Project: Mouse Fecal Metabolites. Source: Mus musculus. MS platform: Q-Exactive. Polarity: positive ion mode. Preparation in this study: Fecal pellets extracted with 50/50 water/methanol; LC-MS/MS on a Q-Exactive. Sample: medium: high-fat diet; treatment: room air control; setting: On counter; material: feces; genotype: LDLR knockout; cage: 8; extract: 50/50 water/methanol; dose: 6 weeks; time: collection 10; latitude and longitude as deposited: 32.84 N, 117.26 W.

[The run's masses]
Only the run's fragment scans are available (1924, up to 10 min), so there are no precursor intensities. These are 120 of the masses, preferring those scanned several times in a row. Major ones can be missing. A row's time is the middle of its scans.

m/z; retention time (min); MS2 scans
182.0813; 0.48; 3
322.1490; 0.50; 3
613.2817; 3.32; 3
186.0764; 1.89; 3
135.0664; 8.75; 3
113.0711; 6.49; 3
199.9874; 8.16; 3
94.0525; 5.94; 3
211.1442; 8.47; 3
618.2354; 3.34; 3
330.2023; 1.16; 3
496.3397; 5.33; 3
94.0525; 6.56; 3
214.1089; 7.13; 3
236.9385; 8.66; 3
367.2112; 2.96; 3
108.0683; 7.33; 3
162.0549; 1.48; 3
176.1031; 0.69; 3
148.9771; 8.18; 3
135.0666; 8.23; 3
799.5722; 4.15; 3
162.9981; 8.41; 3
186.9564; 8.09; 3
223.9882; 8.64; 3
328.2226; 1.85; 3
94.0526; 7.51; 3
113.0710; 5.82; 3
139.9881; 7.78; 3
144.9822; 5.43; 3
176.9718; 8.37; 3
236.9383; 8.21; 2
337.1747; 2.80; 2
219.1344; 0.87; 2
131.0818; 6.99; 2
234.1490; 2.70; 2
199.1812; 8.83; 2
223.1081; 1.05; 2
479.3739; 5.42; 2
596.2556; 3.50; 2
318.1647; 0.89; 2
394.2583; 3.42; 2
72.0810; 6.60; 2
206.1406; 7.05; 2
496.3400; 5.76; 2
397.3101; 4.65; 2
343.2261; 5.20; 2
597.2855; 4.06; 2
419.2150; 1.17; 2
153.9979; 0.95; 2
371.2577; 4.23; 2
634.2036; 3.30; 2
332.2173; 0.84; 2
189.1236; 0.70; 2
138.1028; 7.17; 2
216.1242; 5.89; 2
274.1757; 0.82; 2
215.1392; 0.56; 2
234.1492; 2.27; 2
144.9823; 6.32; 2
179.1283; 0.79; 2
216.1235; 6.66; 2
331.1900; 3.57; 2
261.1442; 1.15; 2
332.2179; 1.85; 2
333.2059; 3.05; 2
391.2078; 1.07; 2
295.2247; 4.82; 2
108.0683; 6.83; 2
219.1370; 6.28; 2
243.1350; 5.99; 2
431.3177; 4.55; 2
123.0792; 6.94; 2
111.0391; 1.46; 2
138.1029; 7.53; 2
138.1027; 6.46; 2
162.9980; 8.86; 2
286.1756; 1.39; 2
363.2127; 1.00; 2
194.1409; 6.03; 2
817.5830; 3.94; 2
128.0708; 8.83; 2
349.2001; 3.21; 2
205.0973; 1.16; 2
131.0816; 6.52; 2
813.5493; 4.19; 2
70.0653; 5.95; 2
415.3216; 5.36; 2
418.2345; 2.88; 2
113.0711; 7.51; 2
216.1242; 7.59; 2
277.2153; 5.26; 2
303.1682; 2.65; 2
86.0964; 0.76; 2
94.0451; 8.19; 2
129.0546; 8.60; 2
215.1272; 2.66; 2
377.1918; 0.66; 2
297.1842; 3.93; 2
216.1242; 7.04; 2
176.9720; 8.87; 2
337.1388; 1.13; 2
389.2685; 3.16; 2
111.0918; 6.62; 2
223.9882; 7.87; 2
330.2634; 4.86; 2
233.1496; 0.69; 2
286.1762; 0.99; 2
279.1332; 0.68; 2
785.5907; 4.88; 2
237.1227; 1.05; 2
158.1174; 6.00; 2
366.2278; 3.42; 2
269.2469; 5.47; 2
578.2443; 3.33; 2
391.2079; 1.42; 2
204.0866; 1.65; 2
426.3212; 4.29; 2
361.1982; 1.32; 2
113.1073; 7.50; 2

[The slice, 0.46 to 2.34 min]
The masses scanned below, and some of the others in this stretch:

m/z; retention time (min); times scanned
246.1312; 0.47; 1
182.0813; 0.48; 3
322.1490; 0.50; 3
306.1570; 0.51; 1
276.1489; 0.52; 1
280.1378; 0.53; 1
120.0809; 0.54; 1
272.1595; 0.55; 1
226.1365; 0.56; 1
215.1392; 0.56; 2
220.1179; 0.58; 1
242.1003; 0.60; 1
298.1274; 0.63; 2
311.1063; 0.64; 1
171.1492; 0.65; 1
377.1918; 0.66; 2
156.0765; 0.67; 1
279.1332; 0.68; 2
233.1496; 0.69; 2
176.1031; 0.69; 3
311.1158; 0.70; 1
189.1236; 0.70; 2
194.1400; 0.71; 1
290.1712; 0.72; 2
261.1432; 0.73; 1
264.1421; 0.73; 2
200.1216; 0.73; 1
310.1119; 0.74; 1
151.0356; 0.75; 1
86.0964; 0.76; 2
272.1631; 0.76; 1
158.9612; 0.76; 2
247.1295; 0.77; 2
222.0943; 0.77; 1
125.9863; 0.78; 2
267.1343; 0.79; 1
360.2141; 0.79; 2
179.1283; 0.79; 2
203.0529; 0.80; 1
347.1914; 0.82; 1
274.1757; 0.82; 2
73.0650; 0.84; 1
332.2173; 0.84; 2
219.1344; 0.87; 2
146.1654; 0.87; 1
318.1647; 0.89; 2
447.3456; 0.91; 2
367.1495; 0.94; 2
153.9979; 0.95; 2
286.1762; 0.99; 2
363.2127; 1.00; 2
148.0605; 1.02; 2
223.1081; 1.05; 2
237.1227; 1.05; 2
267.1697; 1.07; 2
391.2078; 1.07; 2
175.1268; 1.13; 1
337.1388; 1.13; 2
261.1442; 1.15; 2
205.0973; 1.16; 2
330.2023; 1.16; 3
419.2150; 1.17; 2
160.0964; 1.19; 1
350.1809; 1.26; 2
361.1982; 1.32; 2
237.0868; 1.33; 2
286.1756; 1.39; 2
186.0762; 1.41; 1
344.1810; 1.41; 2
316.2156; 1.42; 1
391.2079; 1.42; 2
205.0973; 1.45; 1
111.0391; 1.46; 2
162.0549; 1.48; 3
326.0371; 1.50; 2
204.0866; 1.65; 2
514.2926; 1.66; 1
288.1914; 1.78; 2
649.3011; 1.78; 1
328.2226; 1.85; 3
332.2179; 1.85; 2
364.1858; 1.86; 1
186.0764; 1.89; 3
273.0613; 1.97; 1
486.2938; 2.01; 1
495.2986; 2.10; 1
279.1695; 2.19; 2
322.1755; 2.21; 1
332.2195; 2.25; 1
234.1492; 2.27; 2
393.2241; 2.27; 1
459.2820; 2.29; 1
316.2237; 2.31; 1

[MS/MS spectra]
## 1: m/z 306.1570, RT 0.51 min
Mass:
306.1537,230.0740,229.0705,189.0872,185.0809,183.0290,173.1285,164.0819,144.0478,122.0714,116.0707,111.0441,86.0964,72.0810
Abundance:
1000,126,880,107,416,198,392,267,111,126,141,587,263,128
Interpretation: Best ion formula, uncertain: C13H24NO7+. A better scan would help confirm this. Estimated probability 0.64.
Fragment ions:
  m/z 306.1537 C13H24NO7+ precursor
  m/z 229.0705 C10H13O6+
  m/z 185.0809 C9H13O4+
  m/z 164.0819 C10H12O2+•
  m/z 122.0714 C8H10O+•
  m/z 116.0707 C5H10NO2+
  m/z 111.0441 C6H7O2+
  m/z 86.0964 C5H12N+
  m/z 72.0810 C4H10N+

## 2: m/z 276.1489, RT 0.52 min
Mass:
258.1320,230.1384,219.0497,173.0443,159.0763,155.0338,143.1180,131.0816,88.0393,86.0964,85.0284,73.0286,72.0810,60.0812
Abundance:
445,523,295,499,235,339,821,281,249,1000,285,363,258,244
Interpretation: By mass alone: 88.0393 C3H6NO2+, 86.0964 C5H12N+, 85.0284 C4H5O2+, 73.0286 C3H5O2+, 72.0810 C4H10N+, 60.0812 C3H10N+. Commonly read as 86.0964 (leucine or isoleucine immonium), 85.0284 (the acylcarnitine marker), though other structures fit. No confident formula. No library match.

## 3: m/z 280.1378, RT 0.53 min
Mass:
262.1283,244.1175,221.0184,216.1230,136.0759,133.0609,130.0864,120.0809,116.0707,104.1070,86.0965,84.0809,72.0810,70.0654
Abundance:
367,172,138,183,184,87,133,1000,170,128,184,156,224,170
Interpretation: Ion C14H19N2O4+, likely [M+H]+ of C14H18N2O4; structure open. Estimated probability 0.84. Class: Carboxylic acids and derivatives. The selected precursor is its M+1 isotope peak.

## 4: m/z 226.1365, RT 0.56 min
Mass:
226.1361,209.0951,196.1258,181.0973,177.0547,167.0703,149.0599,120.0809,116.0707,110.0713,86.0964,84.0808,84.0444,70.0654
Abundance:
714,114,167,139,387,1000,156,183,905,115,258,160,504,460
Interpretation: Mass differences fit CH2O to 196.1258. By mass alone: 120.0809 C8H10N+, 86.0964 C5H12N+, 84.0808 C5H10N+, 70.0654 C4H8N+. Commonly read as 120.0809 (phenylalanine immonium), 86.0964 (leucine or isoleucine immonium), 84.0808 (lysine or pipecolate immonium), though other structures fit. No confident formula. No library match.

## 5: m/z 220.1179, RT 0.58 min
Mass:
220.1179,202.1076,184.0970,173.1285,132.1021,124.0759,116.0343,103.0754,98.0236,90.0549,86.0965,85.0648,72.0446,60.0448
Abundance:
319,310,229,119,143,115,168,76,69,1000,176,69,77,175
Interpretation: [M+H]+ of C9H17NO5. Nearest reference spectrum pantothenic acid, CC(C)(CO)C(O)C(=O)NCCC(=O)O; the fit is partial, so an isomer is as likely. Compound class: Organic oxygen compounds > Organooxygen compounds.
Fragment ions:
  m/z 220.1179 C9H18NO5+ precursor
  m/z 202.1076 C9H16NO4+ (loss of H2O)
  m/z 184.0970 C9H14NO3+ (loss of 2 H2O)
  m/z 124.0759 C7H10NO+
  m/z 116.0343 C4H6NO3+
  m/z 103.0754 C5H11O2+
  m/z 98.0236 C4H4NO2+
  m/z 90.0549 C3H8NO2+
  m/z 86.0965 C5H12N+
  m/z 85.0648 C5H9O+
  m/z 72.0446 C3H6NO+

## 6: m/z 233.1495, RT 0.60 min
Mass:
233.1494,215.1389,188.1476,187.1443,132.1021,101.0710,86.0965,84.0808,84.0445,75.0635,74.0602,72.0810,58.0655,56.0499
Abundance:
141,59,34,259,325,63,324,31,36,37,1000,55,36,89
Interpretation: Ion C10H21N2O4+, likely [M+H]+ of C10H20N2O4; structure open. Estimated probability 0.98. Class: Carboxylic acids and derivatives.
Fragment ions:
  m/z 233.1494 C10H21N2O4+ precursor
  m/z 215.1389 C10H19N2O3+ (loss of H2O)
  m/z 187.1443 C9H19N2O2+ (loss of CH2O2)
  m/z 132.1021 C6H14NO2+
  m/z 101.0710 C4H9N2O+
  m/z 86.0965 C5H12N+
  m/z 74.0602 C3H8NO+
  m/z 72.0810 C4H10N+
  m/z 56.0499 C3H6N+

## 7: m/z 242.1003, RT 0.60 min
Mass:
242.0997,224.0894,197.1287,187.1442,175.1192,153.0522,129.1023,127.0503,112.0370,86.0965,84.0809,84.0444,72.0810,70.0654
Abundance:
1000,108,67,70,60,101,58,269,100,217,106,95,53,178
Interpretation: Elutes with scan 5, and the two masses fit one molecule, C9H17NO5, as [M+H]+ there and [M+Na]+ here. That would make the ion C9H17NNaO5+.
Fragment ions:
  m/z 242.0997 C9H17NNaO5+ precursor
  m/z 224.0894 C9H15NNaO4+ (loss of H2O)
  m/z 153.0522 C6H10NaO3+ (loss of C3H7NO2)
  m/z 112.0370 C3H7NNaO2+
  m/z 86.0965 C5H12N+
  m/z 84.0809 C5H10N+
  m/z 84.0444 C4H6NO+
  m/z 72.0810 C4H10N+
  m/z 70.0654 C4H8N+

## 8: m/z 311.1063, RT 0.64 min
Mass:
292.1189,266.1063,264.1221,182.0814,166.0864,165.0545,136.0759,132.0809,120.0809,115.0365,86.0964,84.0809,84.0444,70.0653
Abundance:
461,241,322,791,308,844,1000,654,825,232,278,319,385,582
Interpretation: By mass alone: 132.0809 C9H10N+, 120.0809 C8H10N+, 86.0964 C5H12N+, 84.0809 C5H10N+, 84.0444 C4H6NO+, 70.0653 C4H8N+. Commonly read as 120.0809 (phenylalanine immonium), 86.0964 (leucine or isoleucine immonium), 84.0809 (lysine or pipecolate immonium), though other structures fit. Tentative formulas, best first: C14H19N2O4S+, score 0.25. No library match.

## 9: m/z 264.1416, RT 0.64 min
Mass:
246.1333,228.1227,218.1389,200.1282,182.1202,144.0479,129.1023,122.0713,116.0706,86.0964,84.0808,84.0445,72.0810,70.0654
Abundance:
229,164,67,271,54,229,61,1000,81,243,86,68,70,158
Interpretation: Best ion formula, uncertain: C11H22NO6+.

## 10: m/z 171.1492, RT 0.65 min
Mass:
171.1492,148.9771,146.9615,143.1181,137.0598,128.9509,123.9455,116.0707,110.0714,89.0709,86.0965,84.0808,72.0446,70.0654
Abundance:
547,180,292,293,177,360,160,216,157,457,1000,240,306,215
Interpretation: Ion C9H19N2O+, likely [M+H]+ of C9H18N2O; structure open. Estimated probability 0.71.
Fragment ions:
  m/z 171.1492 C9H19N2O+ precursor
  m/z 143.1181 C7H15N2O+ (loss of C2H4)
  m/z 89.0709 C3H9N2O+ (loss of C6H10)
  m/z 86.0965 C5H12N+ (loss of C4H7NO)
  m/z 84.0808 C5H10N+ (loss of C4H9NO)
  m/z 72.0446 C3H6NO+ (loss of C6H13N)
  m/z 70.0654 C4H8N+
Candidates for C9H18N2O [M+H]+, with the chance of each:
  3-Cyclohexyl-1,1-dimethylurea, CN(C)C(=O)NC1CCCCC1 0.24
  none of these 0.76

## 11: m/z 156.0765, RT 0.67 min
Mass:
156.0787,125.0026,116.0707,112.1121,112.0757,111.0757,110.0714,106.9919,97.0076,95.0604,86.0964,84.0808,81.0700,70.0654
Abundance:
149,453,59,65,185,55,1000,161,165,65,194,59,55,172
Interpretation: Likely histidine, NC(Cc1c[nH]cn1)C(=O)O (C6H9N3O2, [M+H]+). Estimated probability 0.77. Class: Carboxylic acids and derivatives.
Fragment ions:
  m/z 116.0707 C5H10NO2+ (loss of CN2)
  m/z 110.0714 C5H8N3+ histidine immonium
  m/z 95.0604 C5H7N2+ (loss of CH3NO2)
  m/z 84.0808 C5H10N+ (loss of CN2O2)
  m/z 70.0654 C4H8N+ (loss of C2H2N2O2)
Candidates for C6H9N3O2 [M+H]+, with the chance of each:
  histidine, NC(Cc1c[nH]cn1)C(=O)O 0.77
  none of these 0.23

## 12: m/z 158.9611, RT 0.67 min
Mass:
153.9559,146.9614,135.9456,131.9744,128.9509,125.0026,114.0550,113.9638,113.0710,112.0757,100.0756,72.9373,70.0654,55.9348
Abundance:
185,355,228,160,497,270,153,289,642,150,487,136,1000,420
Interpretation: Reads as iron adduct ion (FeC3H5NO3+). Estimated probability 0.97.

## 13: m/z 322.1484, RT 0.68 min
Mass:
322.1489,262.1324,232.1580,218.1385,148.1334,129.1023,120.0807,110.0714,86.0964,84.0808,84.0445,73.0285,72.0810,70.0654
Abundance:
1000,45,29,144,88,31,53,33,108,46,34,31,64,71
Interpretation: Ion C13H24NO8+, likely [M]+ of C13H24NO8; structure open. Estimated probability 0.81.
Fragment ions:
  m/z 322.1489 C13H24NO8+ precursor
  m/z 218.1385 C10H20NO4+
  m/z 148.1334 C7H18NO2+
  m/z 120.0807 C8H10N+
  m/z 86.0964 C5H12N+
  m/z 84.0808 C5H10N+
  m/z 84.0445 C4H6NO+
  m/z 73.0285 C3H5O2+
  m/z 72.0810 C4H10N+
  m/z 70.0654 C4H8N+
Candidates for C13H24NO8 [M]+, with the chance of each:
  C[N+](C)(C)CCOCCOC(=O)CC(O)(CC(=O)O)C(=O)O (in silico) 0.15
  none of these 0.85

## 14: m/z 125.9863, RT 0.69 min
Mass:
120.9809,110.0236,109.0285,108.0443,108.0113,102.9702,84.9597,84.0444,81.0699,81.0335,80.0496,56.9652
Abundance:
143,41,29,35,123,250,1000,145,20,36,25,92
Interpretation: Reads as calcium adduct ion (CaC3H4NO2+). Estimated probability 0.65.

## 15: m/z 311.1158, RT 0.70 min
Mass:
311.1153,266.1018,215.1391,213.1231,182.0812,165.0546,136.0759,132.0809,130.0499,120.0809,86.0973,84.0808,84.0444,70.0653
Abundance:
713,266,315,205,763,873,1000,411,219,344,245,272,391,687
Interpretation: Best ion formula, uncertain: C11H20NO9+. The selected precursor is its M+1 isotope peak. Estimated probability 0.81.

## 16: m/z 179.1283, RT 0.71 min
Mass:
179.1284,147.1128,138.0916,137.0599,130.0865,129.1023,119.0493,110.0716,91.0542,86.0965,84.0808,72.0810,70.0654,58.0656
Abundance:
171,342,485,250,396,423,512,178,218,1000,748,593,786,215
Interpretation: By mass alone: 86.0965 C5H12N+, 84.0808 C5H10N+, 72.0810 C4H10N+, 70.0654 C4H8N+, 58.0656 C3H8N+. Commonly read as 86.0965 (leucine or isoleucine immonium), 84.0808 (lysine or pipecolate immonium), 70.0654 (proline immonium), though other structures fit. No confident formula. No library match.

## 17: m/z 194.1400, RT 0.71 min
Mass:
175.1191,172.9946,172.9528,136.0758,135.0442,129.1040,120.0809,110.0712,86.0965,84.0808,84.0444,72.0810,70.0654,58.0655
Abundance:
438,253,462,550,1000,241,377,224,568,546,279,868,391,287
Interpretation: By mass alone: 120.0809 C8H10N+, 86.0965 C5H12N+, 72.0810 C4H10N+, 58.0655 C3H8N+. Commonly read as 120.0809 (phenylalanine immonium), 86.0965 (leucine or isoleucine immonium), though other structures fit. No confident formula. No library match.

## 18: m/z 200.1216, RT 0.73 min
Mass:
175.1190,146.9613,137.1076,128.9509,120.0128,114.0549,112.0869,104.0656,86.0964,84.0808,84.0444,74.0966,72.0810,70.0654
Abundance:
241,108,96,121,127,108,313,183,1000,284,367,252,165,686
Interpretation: By mass alone: 137.1076 C8H13N2+, 86.0964 C5H12N+, 84.0808 C5H10N+, 74.0966 C4H12N+, 72.0810 C4H10N+, 70.0654 C4H8N+. Commonly read as 86.0964 (leucine or isoleucine immonium), 84.0808 (lysine or pipecolate immonium), 70.0654 (proline immonium), though other structures fit. No confident formula. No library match.

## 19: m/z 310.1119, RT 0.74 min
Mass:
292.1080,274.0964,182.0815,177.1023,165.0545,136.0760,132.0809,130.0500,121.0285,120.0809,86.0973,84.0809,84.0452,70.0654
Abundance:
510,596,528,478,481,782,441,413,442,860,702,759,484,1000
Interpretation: Ion C11H20NO9+, likely [M+H]+ of C11H19NO9; structure open. A better scan would help confirm this. Estimated probability 0.80.
Fragment ions:
  m/z 182.0815 C9H12NO3+
  m/z 165.0545 C9H9O3+
  m/z 136.0760 C8H10NO+
  m/z 132.0809 C9H10N+
  m/z 130.0500 C5H8NO3+
  m/z 121.0285 C7H5O2+
  m/z 120.0809 C8H10N+
  m/z 86.0973 C5H12N+
  m/z 84.0809 C5H10N+
  m/z 84.0452 C4H6NO+
  m/z 70.0654 C4H8N+
Candidates for C11H19NO9 [M+H]+, with the chance of each:
  N-acetylneuraminate, CC(=O)NC1C(O)CC(O)(C(=O)O)OC1C(O)C(O)CO 0.28
  Aceneuramic acid, CC(=O)NC(C(O)CC(=O)C(=O)O)C(O)C(O)C(O)CO 0.19
  CC(=O)NC(C(O)C(O)CO)C1OC(O)(C(=O)O)CC1O 0.13
  CC(=O)NC1C(O)CC2(OC1C(O)C(O)CO)OC2(O)O 0.05
  CC(=O)NC1C(O)CC(O)(C(=O)O)OC(C(O)CO)C1O 0.04
  none of these 0.31

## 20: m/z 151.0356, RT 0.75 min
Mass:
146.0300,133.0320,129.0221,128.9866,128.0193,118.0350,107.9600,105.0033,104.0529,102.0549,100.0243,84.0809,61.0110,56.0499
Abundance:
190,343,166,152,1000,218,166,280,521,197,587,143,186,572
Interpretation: Reads as magnesium adduct ion (MgC5H7N2O2+). A better scan would help confirm this. Estimated probability 0.75.

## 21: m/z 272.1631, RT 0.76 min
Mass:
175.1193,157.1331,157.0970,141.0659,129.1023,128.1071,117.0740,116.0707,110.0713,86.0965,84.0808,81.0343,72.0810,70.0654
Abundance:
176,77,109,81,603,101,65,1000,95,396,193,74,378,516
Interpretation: By mass alone: 116.0707 C5H10NO2+, 86.0965 C5H12N+, 84.0808 C5H10N+, 81.0343 C5H5O+, 72.0810 C4H10N+, 70.0654 C4H8N+. Commonly read as 86.0965 (leucine or isoleucine immonium), 84.0808 (lysine or pipecolate immonium), 70.0654 (proline immonium), though other structures fit. No confident formula. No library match.

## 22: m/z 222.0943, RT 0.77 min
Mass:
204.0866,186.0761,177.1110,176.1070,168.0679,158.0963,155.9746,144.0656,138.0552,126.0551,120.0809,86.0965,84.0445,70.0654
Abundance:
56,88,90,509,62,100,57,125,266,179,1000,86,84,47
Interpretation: By mass alone: 158.0963 C11H12N+, 120.0809 C8H10N+, 84.0445 C4H6NO+. Commonly read as 120.0809 (phenylalanine immonium), though other structures fit. Tentative formulas, best first: C12H16NOS+, score 0.37. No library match.

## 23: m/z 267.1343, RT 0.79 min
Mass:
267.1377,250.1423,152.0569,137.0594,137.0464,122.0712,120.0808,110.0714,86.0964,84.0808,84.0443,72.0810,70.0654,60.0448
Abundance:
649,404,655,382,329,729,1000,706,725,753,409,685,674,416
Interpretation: By mass alone: 120.0808 C8H10N+, 86.0964 C5H12N+, 84.0808 C5H10N+, 84.0443 C4H6NO+, 72.0810 C4H10N+, 70.0654 C4H8N+, 60.0448 C2H6NO+. Commonly read as 120.0808 (phenylalanine immonium), 86.0964 (leucine or isoleucine immonium), 84.0808 (lysine or pipecolate immonium), though other structures fit. No confident formula. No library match.

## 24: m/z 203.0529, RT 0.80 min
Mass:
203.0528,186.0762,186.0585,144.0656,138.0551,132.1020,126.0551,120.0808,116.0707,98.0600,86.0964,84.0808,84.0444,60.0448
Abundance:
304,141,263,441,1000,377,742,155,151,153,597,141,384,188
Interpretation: By mass alone: 84.0444 C4H6NO+, 60.0448 C2H6NO+. Commonly read as 84.0444 (glutamate or glutamine fragment), though other structures fit. No confident formula. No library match.

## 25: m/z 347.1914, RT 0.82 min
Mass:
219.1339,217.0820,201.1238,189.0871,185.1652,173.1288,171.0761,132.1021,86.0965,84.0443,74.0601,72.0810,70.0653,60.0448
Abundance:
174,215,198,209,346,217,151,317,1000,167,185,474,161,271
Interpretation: Tentatively Ser-Gln-Ile, CCC(C)C(NC(=O)C(CCC(N)=O)NC(=O)C(N)CO)C(=O)O or a related isomer (C14H26N4O6, [M+H]+). Estimated probability 0.51.
Fragment ions:
  m/z 219.1339 C9H19N2O4+
  m/z 217.0820 C8H13N2O5+
  m/z 201.1238 C9H17N2O3+
  m/z 189.0871 C7H13N2O4+
  m/z 185.1652 C10H21N2O+
  m/z 173.1288 C8H17N2O2+
  m/z 171.0761 C7H11N2O3+
  m/z 132.1021 C6H14NO2+
  m/z 86.0965 C5H12N+
  m/z 84.0443 C4H6NO+
  m/z 74.0601 C3H8NO+
  m/z 72.0810 C4H10N+
  m/z 70.0653 C4H8N+
  m/z 60.0448 C2H6NO+
Candidates for C14H26N4O6 [M+H]+, with the chance of each:
  Ser-Gln-Ile, CCC(C)C(NC(=O)C(CCC(N)=O)NC(=O)C(N)CO)C(=O)O 0.12
  Gln-Ser-Ile, CCC(C)C(NC(=O)C(CO)NC(=O)C(N)CCC(N)=O)C(=O)O 0.05
  Ser-Gln-Leu, CC(C)CC(NC(=O)C(CCC(N)=O)NC(=O)C(N)CO)C(=O)O 0.04
  Gln-Ser-Leu, CC(C)CC(NC(=O)C(CO)NC(=O)C(N)CCC(N)=O)C(=O)O 0.03
  none of these 0.76

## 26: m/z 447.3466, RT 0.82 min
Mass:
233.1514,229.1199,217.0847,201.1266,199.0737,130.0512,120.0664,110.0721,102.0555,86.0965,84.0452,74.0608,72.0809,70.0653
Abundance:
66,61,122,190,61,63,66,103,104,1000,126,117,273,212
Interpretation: By mass alone: 102.0555 C4H8NO2+, 86.0965 C5H12N+, 84.0452 C4H6NO+, 74.0608 C3H8NO+, 72.0809 C4H10N+, 70.0653 C4H8N+. Commonly read as 86.0965 (leucine or isoleucine immonium), 70.0653 (proline immonium), though other structures fit. No confident formula. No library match.

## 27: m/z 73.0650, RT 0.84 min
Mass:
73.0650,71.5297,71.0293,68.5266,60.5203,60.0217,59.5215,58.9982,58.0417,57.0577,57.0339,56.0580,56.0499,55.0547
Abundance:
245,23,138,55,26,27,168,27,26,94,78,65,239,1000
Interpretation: Ion C4H9O+, likely [M+H]+ of C4H8O; structure open. Estimated probability 0.99. Class: Organooxygen compounds.
Fragment ions:
  m/z 73.0650 C4H9O+ precursor
  m/z 57.0339 C3H5O+ (loss of CH4)
  m/z 55.0547 C4H7+ (loss of H2O)
Candidates for C4H8O [M+H]+, with the chance of each:
  2-methylpropanal, CC(C)C=O 0.39
  Butanone, CCC(C)=O 0.11
  none of these 0.50

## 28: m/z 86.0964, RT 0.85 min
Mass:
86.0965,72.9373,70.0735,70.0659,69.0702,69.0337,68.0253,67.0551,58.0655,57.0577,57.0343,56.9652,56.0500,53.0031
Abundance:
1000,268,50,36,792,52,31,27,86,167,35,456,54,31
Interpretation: Ion C5H12N+, likely [M+H]+ of C5H11N; structure open. Estimated probability 0.75.
Fragment ions:
  m/z 86.0965 C5H12N+ precursor
  m/z 70.0659 C4H8N+ (loss of CH4)
  m/z 69.0702 C5H9+ (loss of NH3)
  m/z 58.0655 C3H8N+ (loss of C2H4)
  m/z 56.0500 C3H6N+ (loss of C2H6)
Candidates for C5H11N [M+H]+, with the chance of each:
  Piperidine, C1CCNCC1 0.08
  pentan-2-imine, CCCC(C)=N 0.07
  none of these 0.85

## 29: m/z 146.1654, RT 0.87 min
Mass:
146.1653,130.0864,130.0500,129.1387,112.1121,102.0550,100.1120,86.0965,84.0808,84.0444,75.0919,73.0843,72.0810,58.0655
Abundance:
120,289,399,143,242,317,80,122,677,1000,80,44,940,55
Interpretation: Composition C7H20N3+; not identified further. Some main peaks are unassigned, so the spectrum may be mixed.

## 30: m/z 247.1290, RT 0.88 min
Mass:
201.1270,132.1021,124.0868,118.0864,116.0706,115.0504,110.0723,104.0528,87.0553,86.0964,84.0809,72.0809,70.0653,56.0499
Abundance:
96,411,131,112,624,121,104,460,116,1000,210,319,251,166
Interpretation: Tentatively Asp-Ile, CCC(C)C(NC(=O)C(N)CC(=O)O)C(=O)O or a related isomer (C10H18N2O5, [M+H]+). Estimated probability 0.60. Class: Carboxylic acids and derivatives.
Fragment ions:
  m/z 132.1021 C6H14NO2+
  m/z 118.0864 C5H12NO2+
  m/z 116.0706 C5H10NO2+
  m/z 115.0504 C4H7N2O2+
  m/z 87.0553 C3H7N2O+
  m/z 86.0964 C5H12N+
  m/z 84.0809 C5H10N+
  m/z 72.0809 C4H10N+
  m/z 70.0653 C4H8N+
  m/z 56.0499 C3H6N+

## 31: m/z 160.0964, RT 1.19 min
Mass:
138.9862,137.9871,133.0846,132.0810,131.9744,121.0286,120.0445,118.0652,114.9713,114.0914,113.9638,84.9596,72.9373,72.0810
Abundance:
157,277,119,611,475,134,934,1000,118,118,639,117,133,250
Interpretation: Best ion formula, uncertain: C7H14NO3+. Some main peaks are unassigned, so the spectrum may be mixed.

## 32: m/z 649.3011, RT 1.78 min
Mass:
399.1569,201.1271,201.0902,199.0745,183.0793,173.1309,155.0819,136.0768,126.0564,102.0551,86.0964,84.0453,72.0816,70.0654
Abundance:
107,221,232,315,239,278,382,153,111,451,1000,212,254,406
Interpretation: Ion C26H45N6O13+, likely [M+H]+ of C26H44N6O13; structure open. Estimated probability 0.90.
Fragment ions:
  m/z 201.1271 C14H17O+
  m/z 201.0902 C13H13O2+
  m/z 199.0745 C13H11O2+
  m/z 155.0819 C7H11N2O2+
  m/z 136.0768 C8H10NO+
  m/z 102.0551 C4H8NO2+
  m/z 86.0964 C5H12N+
  m/z 84.0453 C4H6NO+
  m/z 72.0816 C4H10N+
  m/z 70.0654 C4H8N+

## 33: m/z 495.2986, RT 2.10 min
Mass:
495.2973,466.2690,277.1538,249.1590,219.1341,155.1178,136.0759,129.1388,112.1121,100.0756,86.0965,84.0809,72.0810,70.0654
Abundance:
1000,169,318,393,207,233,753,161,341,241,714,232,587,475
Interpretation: Ion C28H39N4O4+, likely [M+H]+ of C28H38N4O4; structure open. A better scan would help confirm this. Estimated probability 0.73.
Fragment ions:
  m/z 495.2973 C28H39N4O4+ precursor
  m/z 466.2690 C27H36N3O4+ (loss of CH3N)
  m/z 277.1538 C15H21N2O3+
  m/z 249.1590 C14H21N2O2+
  m/z 219.1341 C9H19N2O4+
  m/z 155.1178 C8H15N2O+
  m/z 136.0759 C8H10NO+
  m/z 129.1388 C7H17N2+
  m/z 112.1121 C7H14N+
  m/z 100.0756 C5H10NO+
  m/z 86.0965 C5H12N+
  m/z 84.0809 C5H10N+
  m/z 72.0810 C4H10N+
  m/z 70.0654 C4H8N+
Candidates for C28H38N4O4 [M+H]+, with the chance of each:
  O=C1CC2NCCCNCCCCN(CCCN1)C(=O)CCc1ccc(O)c(c1)Oc1ccc2cc1 (in silico) 0.12
  none of these 0.88

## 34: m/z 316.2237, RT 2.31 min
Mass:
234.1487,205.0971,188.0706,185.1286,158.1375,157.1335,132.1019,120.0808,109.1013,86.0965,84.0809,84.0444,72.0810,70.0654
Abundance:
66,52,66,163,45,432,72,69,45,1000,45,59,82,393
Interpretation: Ion C15H30N3O4+, likely [M+H]+ of C15H29N3O4; structure open. A better scan would help confirm this. Estimated probability 0.90.
Fragment ions:
  m/z 234.1487 C14H20NO2+
  m/z 185.1286 C9H17N2O2+
  m/z 157.1335 C8H17N2O+
  m/z 132.1019 C6H14NO2+
  m/z 120.0808 C8H10N+
  m/z 109.1013 C8H13+
  m/z 86.0965 C5H12N+
  m/z 84.0809 C5H10N+
  m/z 84.0444 C4H6NO+
  m/z 72.0810 C4H10N+
  m/z 70.0654 C4H8N+

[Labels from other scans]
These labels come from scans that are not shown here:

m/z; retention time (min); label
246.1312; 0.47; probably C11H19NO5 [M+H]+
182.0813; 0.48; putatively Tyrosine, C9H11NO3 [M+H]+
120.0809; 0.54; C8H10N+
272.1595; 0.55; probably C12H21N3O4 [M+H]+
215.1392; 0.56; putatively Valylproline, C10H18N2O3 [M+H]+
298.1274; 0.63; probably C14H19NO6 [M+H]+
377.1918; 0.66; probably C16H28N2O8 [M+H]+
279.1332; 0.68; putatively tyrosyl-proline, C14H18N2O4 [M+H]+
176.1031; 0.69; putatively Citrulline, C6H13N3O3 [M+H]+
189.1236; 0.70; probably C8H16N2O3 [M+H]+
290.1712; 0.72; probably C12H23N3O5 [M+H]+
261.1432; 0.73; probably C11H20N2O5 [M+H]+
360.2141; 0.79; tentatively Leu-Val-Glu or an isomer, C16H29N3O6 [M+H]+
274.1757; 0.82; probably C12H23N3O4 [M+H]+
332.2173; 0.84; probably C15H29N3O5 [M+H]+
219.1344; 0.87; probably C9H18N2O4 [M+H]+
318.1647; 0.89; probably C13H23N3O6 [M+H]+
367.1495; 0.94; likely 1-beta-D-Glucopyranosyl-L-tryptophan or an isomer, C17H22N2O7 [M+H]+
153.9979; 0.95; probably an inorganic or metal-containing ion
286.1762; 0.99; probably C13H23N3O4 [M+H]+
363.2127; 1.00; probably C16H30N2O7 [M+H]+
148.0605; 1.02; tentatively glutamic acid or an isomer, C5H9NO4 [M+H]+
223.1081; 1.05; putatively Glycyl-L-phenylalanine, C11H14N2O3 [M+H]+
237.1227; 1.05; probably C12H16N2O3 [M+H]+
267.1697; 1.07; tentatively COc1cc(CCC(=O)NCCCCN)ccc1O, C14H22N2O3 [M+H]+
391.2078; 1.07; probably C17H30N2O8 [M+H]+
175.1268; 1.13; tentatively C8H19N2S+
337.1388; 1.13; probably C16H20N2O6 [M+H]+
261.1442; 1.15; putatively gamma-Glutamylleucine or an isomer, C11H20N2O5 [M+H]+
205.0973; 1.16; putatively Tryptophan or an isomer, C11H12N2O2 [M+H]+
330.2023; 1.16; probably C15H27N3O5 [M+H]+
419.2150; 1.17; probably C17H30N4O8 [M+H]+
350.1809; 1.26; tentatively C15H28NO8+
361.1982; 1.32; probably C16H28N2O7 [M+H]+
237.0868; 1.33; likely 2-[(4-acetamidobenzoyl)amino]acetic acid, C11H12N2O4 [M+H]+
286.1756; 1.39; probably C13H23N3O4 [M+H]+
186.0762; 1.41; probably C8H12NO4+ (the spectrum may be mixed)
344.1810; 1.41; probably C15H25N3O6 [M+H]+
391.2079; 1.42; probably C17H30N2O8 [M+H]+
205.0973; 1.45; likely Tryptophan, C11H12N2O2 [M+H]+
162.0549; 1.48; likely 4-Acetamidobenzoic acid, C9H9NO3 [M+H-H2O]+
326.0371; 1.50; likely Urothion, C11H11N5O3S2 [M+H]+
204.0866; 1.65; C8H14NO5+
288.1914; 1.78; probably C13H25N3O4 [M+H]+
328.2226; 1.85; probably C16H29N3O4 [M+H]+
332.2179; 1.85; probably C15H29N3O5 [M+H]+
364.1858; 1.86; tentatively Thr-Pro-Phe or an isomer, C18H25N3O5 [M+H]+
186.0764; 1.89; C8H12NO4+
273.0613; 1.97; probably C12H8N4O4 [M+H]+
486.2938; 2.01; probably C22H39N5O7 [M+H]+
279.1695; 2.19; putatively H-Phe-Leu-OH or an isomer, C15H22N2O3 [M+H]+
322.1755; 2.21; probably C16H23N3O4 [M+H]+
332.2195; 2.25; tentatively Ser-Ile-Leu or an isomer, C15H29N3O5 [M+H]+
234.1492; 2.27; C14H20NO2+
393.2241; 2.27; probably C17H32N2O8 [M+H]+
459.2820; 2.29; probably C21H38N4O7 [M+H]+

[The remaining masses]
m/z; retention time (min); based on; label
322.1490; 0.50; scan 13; probably C13H24NO8 [M]+
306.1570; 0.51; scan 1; tentatively C13H24NO7+
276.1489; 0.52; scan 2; unknown
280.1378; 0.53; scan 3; perhaps an isotope peak of C14H19N2O4+
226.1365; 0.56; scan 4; unknown
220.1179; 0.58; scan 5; tentatively pantothenic acid or an isomer, C9H17NO5 [M+H]+
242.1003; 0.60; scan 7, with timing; probably [M+Na]+ of the molecule that gives 220.1179 (tentatively pantothenic acid or an isomer)
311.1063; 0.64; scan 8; unknown
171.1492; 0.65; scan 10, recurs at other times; probably C9H18N2O [M+H]+ (perhaps background, or a peak's tail)
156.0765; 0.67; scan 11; likely histidine, C6H9N3O2 [M+H]+
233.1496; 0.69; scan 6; probably C10H20N2O4 [M+H]+
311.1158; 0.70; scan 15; perhaps an isotope peak of C11H20NO9+
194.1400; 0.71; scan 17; unknown
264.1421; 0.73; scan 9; tentatively C11H22NO6+
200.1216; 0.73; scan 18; unknown
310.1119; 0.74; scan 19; probably C11H19NO9 [M+H]+
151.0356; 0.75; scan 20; probably a magnesium adduct ion
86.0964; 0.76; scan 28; probably C5H11N [M+H]+
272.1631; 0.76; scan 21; unknown
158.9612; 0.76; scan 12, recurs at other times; probably an iron adduct ion (perhaps background, or a peak's tail)
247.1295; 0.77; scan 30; tentatively Asp-Ile or an isomer, C10H18N2O5 [M+H]+
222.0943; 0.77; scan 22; unknown
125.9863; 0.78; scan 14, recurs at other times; probably a calcium adduct ion (perhaps background, or a peak's tail)
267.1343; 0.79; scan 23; unknown
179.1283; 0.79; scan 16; unknown
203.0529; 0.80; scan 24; unknown
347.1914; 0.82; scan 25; tentatively Ser-Gln-Ile or an isomer, C14H26N4O6 [M+H]+
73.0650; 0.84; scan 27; probably C4H8O [M+H]+
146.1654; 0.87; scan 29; probably C7H20N3+ (the spectrum may be mixed)
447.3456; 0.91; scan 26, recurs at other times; unknown (perhaps background, or a peak's tail)
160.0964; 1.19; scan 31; tentatively C7H14NO3+ (the spectrum may be mixed)
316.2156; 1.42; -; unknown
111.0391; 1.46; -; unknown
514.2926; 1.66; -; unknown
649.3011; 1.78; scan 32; probably C26H44N6O13 [M+H]+
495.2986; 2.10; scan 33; probably C28H38N4O4 [M+H]+
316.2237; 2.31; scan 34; probably C15H29N3O4 [M+H]+

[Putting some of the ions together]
- At 0.58 min, 2 masses probably come from one molecule, tentatively pantothenic acid or an isomer (C9H17NO5): 220.1179 [M+H]+ and 242.1003 [M+Na]+.